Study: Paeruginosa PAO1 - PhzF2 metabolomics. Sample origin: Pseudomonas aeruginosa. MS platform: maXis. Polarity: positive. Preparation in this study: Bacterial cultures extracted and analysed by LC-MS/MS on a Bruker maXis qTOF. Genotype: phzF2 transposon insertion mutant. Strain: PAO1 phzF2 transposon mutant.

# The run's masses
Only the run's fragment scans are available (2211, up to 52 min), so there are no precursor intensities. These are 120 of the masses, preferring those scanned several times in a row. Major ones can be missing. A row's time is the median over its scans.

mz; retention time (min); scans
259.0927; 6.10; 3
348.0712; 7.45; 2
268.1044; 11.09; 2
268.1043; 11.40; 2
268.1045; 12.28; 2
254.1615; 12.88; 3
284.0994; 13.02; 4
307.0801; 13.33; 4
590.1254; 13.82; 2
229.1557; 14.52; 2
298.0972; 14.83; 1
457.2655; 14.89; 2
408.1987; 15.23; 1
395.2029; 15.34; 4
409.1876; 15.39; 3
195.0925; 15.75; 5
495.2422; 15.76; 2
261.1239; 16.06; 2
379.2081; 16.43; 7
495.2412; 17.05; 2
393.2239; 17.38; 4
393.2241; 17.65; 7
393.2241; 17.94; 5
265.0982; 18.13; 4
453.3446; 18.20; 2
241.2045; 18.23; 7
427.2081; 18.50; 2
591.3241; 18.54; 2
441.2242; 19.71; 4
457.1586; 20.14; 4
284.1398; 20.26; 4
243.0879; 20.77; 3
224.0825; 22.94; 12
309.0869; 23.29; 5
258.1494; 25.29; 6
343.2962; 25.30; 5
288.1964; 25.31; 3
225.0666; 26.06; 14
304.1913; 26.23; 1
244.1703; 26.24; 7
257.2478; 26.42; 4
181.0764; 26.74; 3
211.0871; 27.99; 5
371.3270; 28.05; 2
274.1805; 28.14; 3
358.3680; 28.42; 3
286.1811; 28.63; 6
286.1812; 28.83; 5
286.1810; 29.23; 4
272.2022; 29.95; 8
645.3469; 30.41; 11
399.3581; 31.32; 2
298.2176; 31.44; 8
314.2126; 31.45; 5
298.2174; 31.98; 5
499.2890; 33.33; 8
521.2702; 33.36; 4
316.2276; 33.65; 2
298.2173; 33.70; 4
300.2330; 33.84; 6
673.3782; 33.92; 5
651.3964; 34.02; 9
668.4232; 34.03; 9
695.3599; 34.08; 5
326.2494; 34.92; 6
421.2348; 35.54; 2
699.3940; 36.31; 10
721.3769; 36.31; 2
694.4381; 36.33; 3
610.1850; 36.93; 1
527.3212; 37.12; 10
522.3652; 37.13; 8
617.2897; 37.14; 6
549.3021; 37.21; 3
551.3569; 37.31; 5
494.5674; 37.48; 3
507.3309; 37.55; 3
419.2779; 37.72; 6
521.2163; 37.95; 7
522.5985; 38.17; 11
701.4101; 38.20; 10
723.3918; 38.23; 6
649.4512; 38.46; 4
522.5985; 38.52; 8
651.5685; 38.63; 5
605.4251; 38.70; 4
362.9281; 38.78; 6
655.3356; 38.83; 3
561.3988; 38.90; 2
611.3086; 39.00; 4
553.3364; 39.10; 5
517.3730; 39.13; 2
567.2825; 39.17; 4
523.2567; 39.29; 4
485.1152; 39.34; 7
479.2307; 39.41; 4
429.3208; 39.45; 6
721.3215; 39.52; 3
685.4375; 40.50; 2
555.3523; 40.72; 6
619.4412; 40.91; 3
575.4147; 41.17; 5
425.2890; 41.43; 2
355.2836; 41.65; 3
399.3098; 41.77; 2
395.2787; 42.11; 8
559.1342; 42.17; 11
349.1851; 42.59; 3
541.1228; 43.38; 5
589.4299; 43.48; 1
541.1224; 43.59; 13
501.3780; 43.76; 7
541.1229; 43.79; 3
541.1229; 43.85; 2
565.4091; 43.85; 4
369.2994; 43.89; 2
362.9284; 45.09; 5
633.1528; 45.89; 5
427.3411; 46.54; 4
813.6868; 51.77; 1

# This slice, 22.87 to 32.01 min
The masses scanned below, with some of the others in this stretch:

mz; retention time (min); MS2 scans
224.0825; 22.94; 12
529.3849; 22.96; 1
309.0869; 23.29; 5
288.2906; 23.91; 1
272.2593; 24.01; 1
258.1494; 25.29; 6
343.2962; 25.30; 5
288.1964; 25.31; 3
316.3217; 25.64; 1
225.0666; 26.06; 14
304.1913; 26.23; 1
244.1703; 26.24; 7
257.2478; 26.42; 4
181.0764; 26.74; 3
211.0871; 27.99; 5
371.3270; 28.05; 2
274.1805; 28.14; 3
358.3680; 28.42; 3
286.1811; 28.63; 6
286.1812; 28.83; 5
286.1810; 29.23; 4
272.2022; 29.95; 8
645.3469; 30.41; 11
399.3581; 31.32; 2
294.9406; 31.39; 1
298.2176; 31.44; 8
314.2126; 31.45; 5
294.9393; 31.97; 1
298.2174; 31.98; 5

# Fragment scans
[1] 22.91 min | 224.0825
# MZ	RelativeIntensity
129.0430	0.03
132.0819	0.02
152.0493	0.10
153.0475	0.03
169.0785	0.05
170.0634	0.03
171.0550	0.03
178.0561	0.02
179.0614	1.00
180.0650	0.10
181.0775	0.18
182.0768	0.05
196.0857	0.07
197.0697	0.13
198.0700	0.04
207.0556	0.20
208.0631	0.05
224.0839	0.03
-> Best ion formula, uncertain: C13H10N3O+. The call may need more than this one scan. Estimated probability 0.77.
Annotated peaks:
- m/z 152.0493 C11H6N+ loss of C2H4N2O
- m/z 179.0614 C12H7N2+ loss of CH3NO
- m/z 207.0556 C13H7N2O+ loss of NH3
- m/z 224.0839 precursor
Structure candidates for C13H9N3O [M+H]+, most likely first:
- 32% phenazine-1-carboxamide, NC(=O)c1cccc2nc3ccccc3nc12
- 68% not listed

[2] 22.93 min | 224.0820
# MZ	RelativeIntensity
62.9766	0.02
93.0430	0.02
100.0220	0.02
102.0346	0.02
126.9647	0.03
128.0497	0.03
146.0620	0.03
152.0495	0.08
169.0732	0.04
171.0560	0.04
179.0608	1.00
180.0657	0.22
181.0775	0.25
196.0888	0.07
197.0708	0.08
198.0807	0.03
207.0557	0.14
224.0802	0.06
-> Best ion formula, uncertain: C13H10N3O+. The call may need more than this one scan. Estimated probability 0.77.
Annotated peaks:
- m/z 152.0495 C11H6N+ loss of C2H4N2O
- m/z 179.0608 C12H7N2+ loss of CH3NO
- m/z 197.0708 C12H9N2O+ loss of HCN
- m/z 207.0557 C13H7N2O+ loss of NH3
- m/z 224.0802 precursor
Structure candidates for C13H9N3O [M+H]+, most likely first:
- 32% phenazine-1-carboxamide, NC(=O)c1cccc2nc3ccccc3nc12
- 68% not listed

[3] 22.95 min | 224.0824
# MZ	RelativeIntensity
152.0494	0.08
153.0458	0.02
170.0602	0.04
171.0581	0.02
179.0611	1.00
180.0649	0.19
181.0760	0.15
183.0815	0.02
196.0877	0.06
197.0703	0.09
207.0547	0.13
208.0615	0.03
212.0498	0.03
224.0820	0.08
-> [M+H]+ of C13H9N3O: phenazine-1-carboxamide, NC(=O)c1cccc2nc3ccccc3nc12. Estimated probability 0.93.
Annotated peaks:
- m/z 152.0494 C11H6N+ loss of C2H4N2O
- m/z 170.0602 C11H8NO+ loss of C2H2N2
- m/z 179.0611 C12H7N2+ loss of CH3NO
- m/z 181.0760 C12H9N2+ loss of HNCO
- m/z 196.0877 C12H10N3+ loss of CO
- m/z 197.0703 C12H9N2O+ loss of HCN
- m/z 207.0547 C13H7N2O+ loss of NH3
- m/z 224.0820 precursor
Structure candidates for C13H9N3O [M+H]+, most likely first:
- 93% phenazine-1-carboxamide, NC(=O)c1cccc2nc3ccccc3nc12
- 7% not listed

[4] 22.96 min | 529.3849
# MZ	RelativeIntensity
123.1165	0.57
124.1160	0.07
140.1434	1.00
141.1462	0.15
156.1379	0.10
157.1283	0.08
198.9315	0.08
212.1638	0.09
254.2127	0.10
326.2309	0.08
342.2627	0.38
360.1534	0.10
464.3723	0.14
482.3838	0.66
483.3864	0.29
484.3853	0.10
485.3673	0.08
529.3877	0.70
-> Best ion formula, uncertain: C28H53N2O7+.

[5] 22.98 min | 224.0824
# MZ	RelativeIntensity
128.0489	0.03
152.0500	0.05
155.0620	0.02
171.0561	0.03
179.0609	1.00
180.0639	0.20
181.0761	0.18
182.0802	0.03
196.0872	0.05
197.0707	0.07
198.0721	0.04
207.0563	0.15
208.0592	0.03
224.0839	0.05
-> Level 3: C13H9N3O | [M+H]+ | phenazine-1-carboxamide or isomer | NC(=O)c1cccc2nc3ccccc3nc12.
Annotated peaks:
- m/z 128.0489 C9H6N+ loss of C4H4N2O
- m/z 152.0500 C11H6N+ loss of C2H4N2O
- m/z 171.0561 C10H7N2O+ loss of C3H3N
- m/z 179.0609 C12H7N2+ loss of CH3NO
- m/z 197.0707 C12H9N2O+ loss of HCN
- m/z 207.0563 C13H7N2O+ loss of NH3
- m/z 224.0839 precursor

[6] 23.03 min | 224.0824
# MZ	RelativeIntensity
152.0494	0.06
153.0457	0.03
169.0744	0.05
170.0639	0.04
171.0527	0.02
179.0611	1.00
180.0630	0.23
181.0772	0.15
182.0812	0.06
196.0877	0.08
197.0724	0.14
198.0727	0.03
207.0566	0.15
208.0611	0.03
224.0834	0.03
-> Best ion formula, uncertain: C13H10N3O+. The call may need more than this one scan. Estimated probability 0.77.
Annotated peaks:
- m/z 152.0494 C11H6N+ loss of C2H4N2O
- m/z 179.0611 C12H7N2+ loss of CH3NO
- m/z 181.0772 C12H9N2+ loss of HNCO
- m/z 196.0877 C12H10N3+ loss of CO
- m/z 224.0834 precursor
Structure candidates for C13H9N3O [M+H]+, most likely first:
- 32% phenazine-1-carboxamide, NC(=O)c1cccc2nc3ccccc3nc12
- 68% not listed

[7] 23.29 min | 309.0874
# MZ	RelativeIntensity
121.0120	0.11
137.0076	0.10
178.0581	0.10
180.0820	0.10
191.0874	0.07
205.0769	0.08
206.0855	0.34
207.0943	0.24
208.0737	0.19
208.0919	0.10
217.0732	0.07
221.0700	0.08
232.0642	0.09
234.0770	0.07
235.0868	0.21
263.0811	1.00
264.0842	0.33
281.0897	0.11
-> Best ion formula, uncertain: C17H13N2O4+. The call may need more than this one scan.

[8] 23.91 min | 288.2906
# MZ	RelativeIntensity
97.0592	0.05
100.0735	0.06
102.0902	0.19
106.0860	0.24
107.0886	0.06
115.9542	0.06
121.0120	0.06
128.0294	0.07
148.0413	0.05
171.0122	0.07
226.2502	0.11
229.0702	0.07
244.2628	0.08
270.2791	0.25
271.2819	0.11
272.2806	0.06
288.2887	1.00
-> Composition C17H38NO2+; not identified further.

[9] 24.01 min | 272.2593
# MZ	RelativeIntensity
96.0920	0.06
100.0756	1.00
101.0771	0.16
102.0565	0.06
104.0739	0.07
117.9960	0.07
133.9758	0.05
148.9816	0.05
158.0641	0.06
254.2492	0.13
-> Composition C16H34NO2+; not identified further. A better scan would help confirm this. Estimated probability 0.92.
Annotated peaks:
- m/z 100.0756 C5H10NO+
- m/z 254.2492 C16H32NO+ loss of H2O

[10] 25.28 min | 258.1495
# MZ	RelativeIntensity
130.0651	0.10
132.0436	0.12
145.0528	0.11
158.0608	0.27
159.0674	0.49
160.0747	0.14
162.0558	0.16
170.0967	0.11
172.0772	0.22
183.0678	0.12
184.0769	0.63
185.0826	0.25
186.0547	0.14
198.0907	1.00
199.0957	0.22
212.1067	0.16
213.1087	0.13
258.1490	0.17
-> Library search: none. Formula: undetermined. Neutral losses: C2H6O to 212.1067. Small ions: 170.0967 C12H12N+, 130.0651 C9H8N+.

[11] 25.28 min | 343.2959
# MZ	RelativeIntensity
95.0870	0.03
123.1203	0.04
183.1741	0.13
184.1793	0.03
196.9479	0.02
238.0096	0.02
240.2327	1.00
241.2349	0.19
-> Composition C19H39N2O3+; not identified further. Estimated probability 1.00.
Annotated peaks:
- m/z 183.1741 C12H23O+
- m/z 240.2327 C15H30NO+

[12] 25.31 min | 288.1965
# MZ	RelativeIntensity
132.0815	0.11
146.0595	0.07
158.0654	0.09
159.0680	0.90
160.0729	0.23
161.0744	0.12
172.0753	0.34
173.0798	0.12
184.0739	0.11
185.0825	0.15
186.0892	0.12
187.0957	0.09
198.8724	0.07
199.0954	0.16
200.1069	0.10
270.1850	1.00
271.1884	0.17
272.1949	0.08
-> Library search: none. Tentative formulas, best first: C18H26NO2+, score 0.92. If right, neutral C18H25NO2, [M+H]+. Assuming C18H26NO2+: assigned product ions: 270.1850 C18H24NO+, 200.1069 C13H14NO+, 172.0753 C11H10NO+, 146.0595 C9H8NO+, 132.0815 C9H10N+. Neutral losses: H2O to 270.1850.

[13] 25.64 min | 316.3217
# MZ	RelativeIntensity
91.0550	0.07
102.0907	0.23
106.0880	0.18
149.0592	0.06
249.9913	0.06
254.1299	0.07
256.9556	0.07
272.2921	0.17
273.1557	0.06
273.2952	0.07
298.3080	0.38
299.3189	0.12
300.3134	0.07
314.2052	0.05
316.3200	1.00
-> Best ion formula, uncertain: C19H42NO2+.

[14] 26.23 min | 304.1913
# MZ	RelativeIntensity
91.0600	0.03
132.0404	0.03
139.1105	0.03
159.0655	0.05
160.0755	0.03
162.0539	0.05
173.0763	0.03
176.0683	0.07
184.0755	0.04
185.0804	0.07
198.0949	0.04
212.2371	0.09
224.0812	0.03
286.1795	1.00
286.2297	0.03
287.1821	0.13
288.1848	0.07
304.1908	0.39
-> Composition C18H26NO3+; not identified further. A better scan would help confirm this. Estimated probability 0.98.
Annotated peaks:
- m/z 286.1795 C18H24NO2+ loss of H2O
- m/z 304.1908 precursor

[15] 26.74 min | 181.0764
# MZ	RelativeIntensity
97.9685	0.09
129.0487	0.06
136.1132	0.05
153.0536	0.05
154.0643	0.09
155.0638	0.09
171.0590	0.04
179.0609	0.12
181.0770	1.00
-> Composition C12H9N2+; not identified further.

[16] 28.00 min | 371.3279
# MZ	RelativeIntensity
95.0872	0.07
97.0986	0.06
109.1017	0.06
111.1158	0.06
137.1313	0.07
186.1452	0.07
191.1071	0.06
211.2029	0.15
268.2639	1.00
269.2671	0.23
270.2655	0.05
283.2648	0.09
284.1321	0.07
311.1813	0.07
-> Composition C21H43N2O3+; not identified further. A better scan would help confirm this. Estimated probability 0.98.
Annotated peaks:
- m/z 109.1017 C8H13+
- m/z 191.1071 C12H15O2+
- m/z 268.2639 C17H34NO+

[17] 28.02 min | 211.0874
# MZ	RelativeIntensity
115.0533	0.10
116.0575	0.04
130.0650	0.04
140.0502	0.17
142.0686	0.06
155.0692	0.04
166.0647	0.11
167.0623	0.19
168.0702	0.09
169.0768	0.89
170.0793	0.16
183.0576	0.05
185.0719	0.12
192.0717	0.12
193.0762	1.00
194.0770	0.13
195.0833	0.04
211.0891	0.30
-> Likely formula C13H10N2O ([M+H]+, ion C13H11N2O+). A better scan would help confirm this. Estimated probability 0.84.
Annotated peaks:
- m/z 140.0502 C10H6N+ loss of C3H5NO
- m/z 166.0647 C12H8N+ loss of CH3NO
- m/z 169.0768 C11H9N2+ loss of C2H2O
- m/z 185.0719 C11H9N2O+ loss of C2H2
- m/z 193.0762 C13H9N2+ loss of H2O
- m/z 211.0891 precursor
Structure candidates for C13H10N2O [M+H]+, most likely first:
- 23% 1-acetyl beta carboline, CC(=O)c1nccc2c1[nH]c1ccccc12
- 77% not listed

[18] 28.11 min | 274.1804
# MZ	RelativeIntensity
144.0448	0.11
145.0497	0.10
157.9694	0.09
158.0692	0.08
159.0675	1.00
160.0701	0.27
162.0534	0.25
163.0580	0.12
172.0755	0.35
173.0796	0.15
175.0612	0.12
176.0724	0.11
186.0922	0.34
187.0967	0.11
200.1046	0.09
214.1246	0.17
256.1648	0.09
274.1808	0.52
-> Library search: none. Tentative formulas, best first: C17H24NO2+, score 0.39.

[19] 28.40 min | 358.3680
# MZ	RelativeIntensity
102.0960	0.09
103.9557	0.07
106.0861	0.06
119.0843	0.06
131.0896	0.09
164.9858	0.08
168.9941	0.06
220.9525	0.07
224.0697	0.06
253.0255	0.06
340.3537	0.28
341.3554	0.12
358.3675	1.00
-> Composition C22H48NO2+; not identified further. A better scan would help confirm this.

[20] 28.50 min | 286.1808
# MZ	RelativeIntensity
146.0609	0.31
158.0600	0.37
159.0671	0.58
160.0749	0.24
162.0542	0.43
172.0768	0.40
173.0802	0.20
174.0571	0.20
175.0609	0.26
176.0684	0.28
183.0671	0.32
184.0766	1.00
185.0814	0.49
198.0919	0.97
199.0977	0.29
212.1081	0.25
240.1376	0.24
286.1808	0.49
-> C18H23NO2, [M+H]+, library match (level 2). SMILES CCCCCC=CCc1c(C)c(O)c2ccccc2[n+]1[O-] No standard was run, so an isomer is possible.
Annotated peaks:
- m/z 146.0609 C9H8NO+
- m/z 158.0600 C10H8NO+
- m/z 159.0671 C10H9NO+•
- m/z 162.0542 C9H8NO2+
- m/z 172.0768 C11H10NO+
- m/z 184.0766 C12H10NO+
- m/z 198.0919 C13H12NO+ loss of C5H12O
- m/z 212.1081 C14H14NO+ loss of C4H10O
- m/z 240.1376 C16H18NO+ loss of C2H6O
- m/z 286.1808 precursor

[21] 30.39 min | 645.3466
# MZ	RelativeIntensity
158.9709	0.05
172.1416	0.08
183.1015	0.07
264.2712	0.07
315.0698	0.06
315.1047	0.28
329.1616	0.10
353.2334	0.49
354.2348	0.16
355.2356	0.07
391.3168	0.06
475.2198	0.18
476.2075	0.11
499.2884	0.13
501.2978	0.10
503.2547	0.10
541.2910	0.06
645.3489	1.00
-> Likely formula C30H54O13 ([M+Na]+, ion C30H54NaO13+). Estimated probability 0.73.
Annotated peaks:
- m/z 183.1015 C10H15O3+
- m/z 315.0698 C11H16NaO9+
- m/z 315.1047 C12H20NaO8+
- m/z 353.2334 C20H33O5+
- m/z 475.2198 C22H35O11+
- m/z 499.2884 C24H44NaO9+
- m/z 645.3489 precursor
Structure candidates for C30H54O13 [M+Na]+, most likely first:
- 39% CCCCCCCC(CC(=O)O)OC(=O)CC(CCCCC)OC1OC(C)C(O)C(O)C1OC1OC(C)C(O)C(O)C1O
- 5% CCCCCCCC(CC(=O)OC(CCCCC)CC(=O)O)OC1OC(C)C(O)C(O)C1OC1OC(C)C(O)C(O)C1O
- 56% not listed

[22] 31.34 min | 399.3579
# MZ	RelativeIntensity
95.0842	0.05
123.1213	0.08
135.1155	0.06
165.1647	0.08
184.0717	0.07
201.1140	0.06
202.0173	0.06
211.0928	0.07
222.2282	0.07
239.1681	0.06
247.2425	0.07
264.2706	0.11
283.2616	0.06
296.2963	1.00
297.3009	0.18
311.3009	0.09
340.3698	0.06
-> Best ion formula, uncertain: C23H47N2O3+. Estimated probability 0.58.
Annotated peaks:
- m/z 165.1647 C12H21+
- m/z 296.2963 C19H38NO+
Structure candidates for C23H46N2O3 [M+H]+, most likely first:
- 39% pendecamaine, CCCCCCCCCCCCCCCC(=O)NCCC[N+](C)(C)CC(=O)[O-]
- 61% not listed

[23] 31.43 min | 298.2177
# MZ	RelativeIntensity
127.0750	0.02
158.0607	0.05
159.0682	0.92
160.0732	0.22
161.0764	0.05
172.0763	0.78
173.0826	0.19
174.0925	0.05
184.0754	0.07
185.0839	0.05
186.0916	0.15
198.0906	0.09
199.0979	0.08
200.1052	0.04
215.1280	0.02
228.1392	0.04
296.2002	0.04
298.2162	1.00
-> Tentatively CCCCCCCCC=CCc1cc(=O)c2ccccc2[nH]1 or a related isomer (C20H27NO, [M+H]+). Estimated probability 0.52.
Annotated peaks:
- m/z 158.0607 C10H8NO+
- m/z 159.0682 C10H9NO+•
- m/z 172.0763 C11H10NO+
- m/z 174.0925 C11H12NO+
- m/z 184.0754 C12H10NO+
- m/z 186.0916 C12H12NO+
- m/z 198.0906 C13H12NO+
- m/z 228.1392 C15H18NO+ loss of C5H10
- m/z 298.2162 precursor

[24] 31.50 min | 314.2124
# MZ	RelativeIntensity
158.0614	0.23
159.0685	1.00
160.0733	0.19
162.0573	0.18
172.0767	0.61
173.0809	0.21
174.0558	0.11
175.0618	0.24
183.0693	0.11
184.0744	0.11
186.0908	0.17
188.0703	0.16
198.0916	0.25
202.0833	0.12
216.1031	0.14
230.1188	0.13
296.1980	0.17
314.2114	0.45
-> Likely formula C20H27NO2 ([M+H]+, ion C20H28NO2+). Estimated probability 0.92. Class: Quinolines and derivatives. A better scan would help confirm this.
Annotated peaks:
- m/z 159.0685 C10H9NO+•
- m/z 172.0767 C11H10NO+
- m/z 174.0558 C10H8NO2+
- m/z 186.0908 C12H12NO+
- m/z 188.0703 C11H10NO2+
- m/z 198.0916 C13H12NO+
- m/z 216.1031 C13H14NO2+ loss of C7H14
- m/z 230.1188 C14H16NO2+ loss of C6H12
- m/z 314.2114 precursor

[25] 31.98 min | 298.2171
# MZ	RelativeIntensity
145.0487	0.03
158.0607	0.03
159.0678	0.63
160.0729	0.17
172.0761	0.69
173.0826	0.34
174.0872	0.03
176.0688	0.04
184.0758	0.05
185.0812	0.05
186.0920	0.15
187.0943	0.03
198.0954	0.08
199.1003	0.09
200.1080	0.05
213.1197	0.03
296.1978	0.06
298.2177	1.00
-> Tentatively CCCCCCCCC=CCc1cc(=O)c2ccccc2[nH]1 or a related isomer (C20H27NO, [M+H]+). Estimated probability 0.52. Class: Quinolines and derivatives.
Annotated peaks:
- m/z 158.0607 C10H8NO+
- m/z 159.0678 C10H9NO+•
- m/z 172.0761 C11H10NO+
- m/z 184.0758 C12H10NO+
- m/z 186.0920 C12H12NO+
- m/z 199.1003 C13H13NO+•
- m/z 200.1080 C13H14NO+ loss of C7H14
- m/z 298.2177 precursor

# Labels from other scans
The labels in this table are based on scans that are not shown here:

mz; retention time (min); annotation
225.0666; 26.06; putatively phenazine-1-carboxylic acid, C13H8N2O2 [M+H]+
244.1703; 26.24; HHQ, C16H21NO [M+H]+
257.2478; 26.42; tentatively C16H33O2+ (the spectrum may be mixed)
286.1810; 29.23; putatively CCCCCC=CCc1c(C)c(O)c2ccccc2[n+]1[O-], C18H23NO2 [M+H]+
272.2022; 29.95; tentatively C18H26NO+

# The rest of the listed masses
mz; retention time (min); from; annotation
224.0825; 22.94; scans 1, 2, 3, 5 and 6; phenazine-1-carboxamide, C13H9N3O [M+H]+
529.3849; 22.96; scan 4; tentatively C28H53N2O7+
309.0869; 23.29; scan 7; tentatively C17H13N2O4+
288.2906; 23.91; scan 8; probably C17H38NO2+
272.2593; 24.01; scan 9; probably C16H34NO2+
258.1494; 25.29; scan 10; no label
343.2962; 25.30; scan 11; C19H39N2O3+
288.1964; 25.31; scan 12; no label
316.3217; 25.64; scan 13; tentatively C19H42NO2+
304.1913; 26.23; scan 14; probably C18H26NO3+
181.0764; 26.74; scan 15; probably C12H9N2+
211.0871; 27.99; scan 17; probably C13H10N2O [M+H]+
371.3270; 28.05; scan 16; probably C21H43N2O3+
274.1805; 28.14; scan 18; no label
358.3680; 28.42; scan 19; probably C22H48NO2+
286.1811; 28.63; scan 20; putatively CCCCCC=CCc1c(C)c(O)c2ccccc2[n+]1[O-], C18H23NO2 [M+H]+
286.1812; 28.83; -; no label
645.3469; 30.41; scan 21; probably C30H54O13 [M+Na]+
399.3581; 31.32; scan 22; tentatively C23H47N2O3+
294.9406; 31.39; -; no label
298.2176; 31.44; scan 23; tentatively CCCCCCCCC=CCc1cc(=O)c2ccccc2[nH]1 or an isomer, C20H27NO [M+H]+
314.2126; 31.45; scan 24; probably C20H27NO2 [M+H]+
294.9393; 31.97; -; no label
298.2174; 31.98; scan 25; tentatively CCCCCCCCC=CCc1cc(=O)c2ccccc2[nH]1 or an isomer, C20H27NO [M+H]+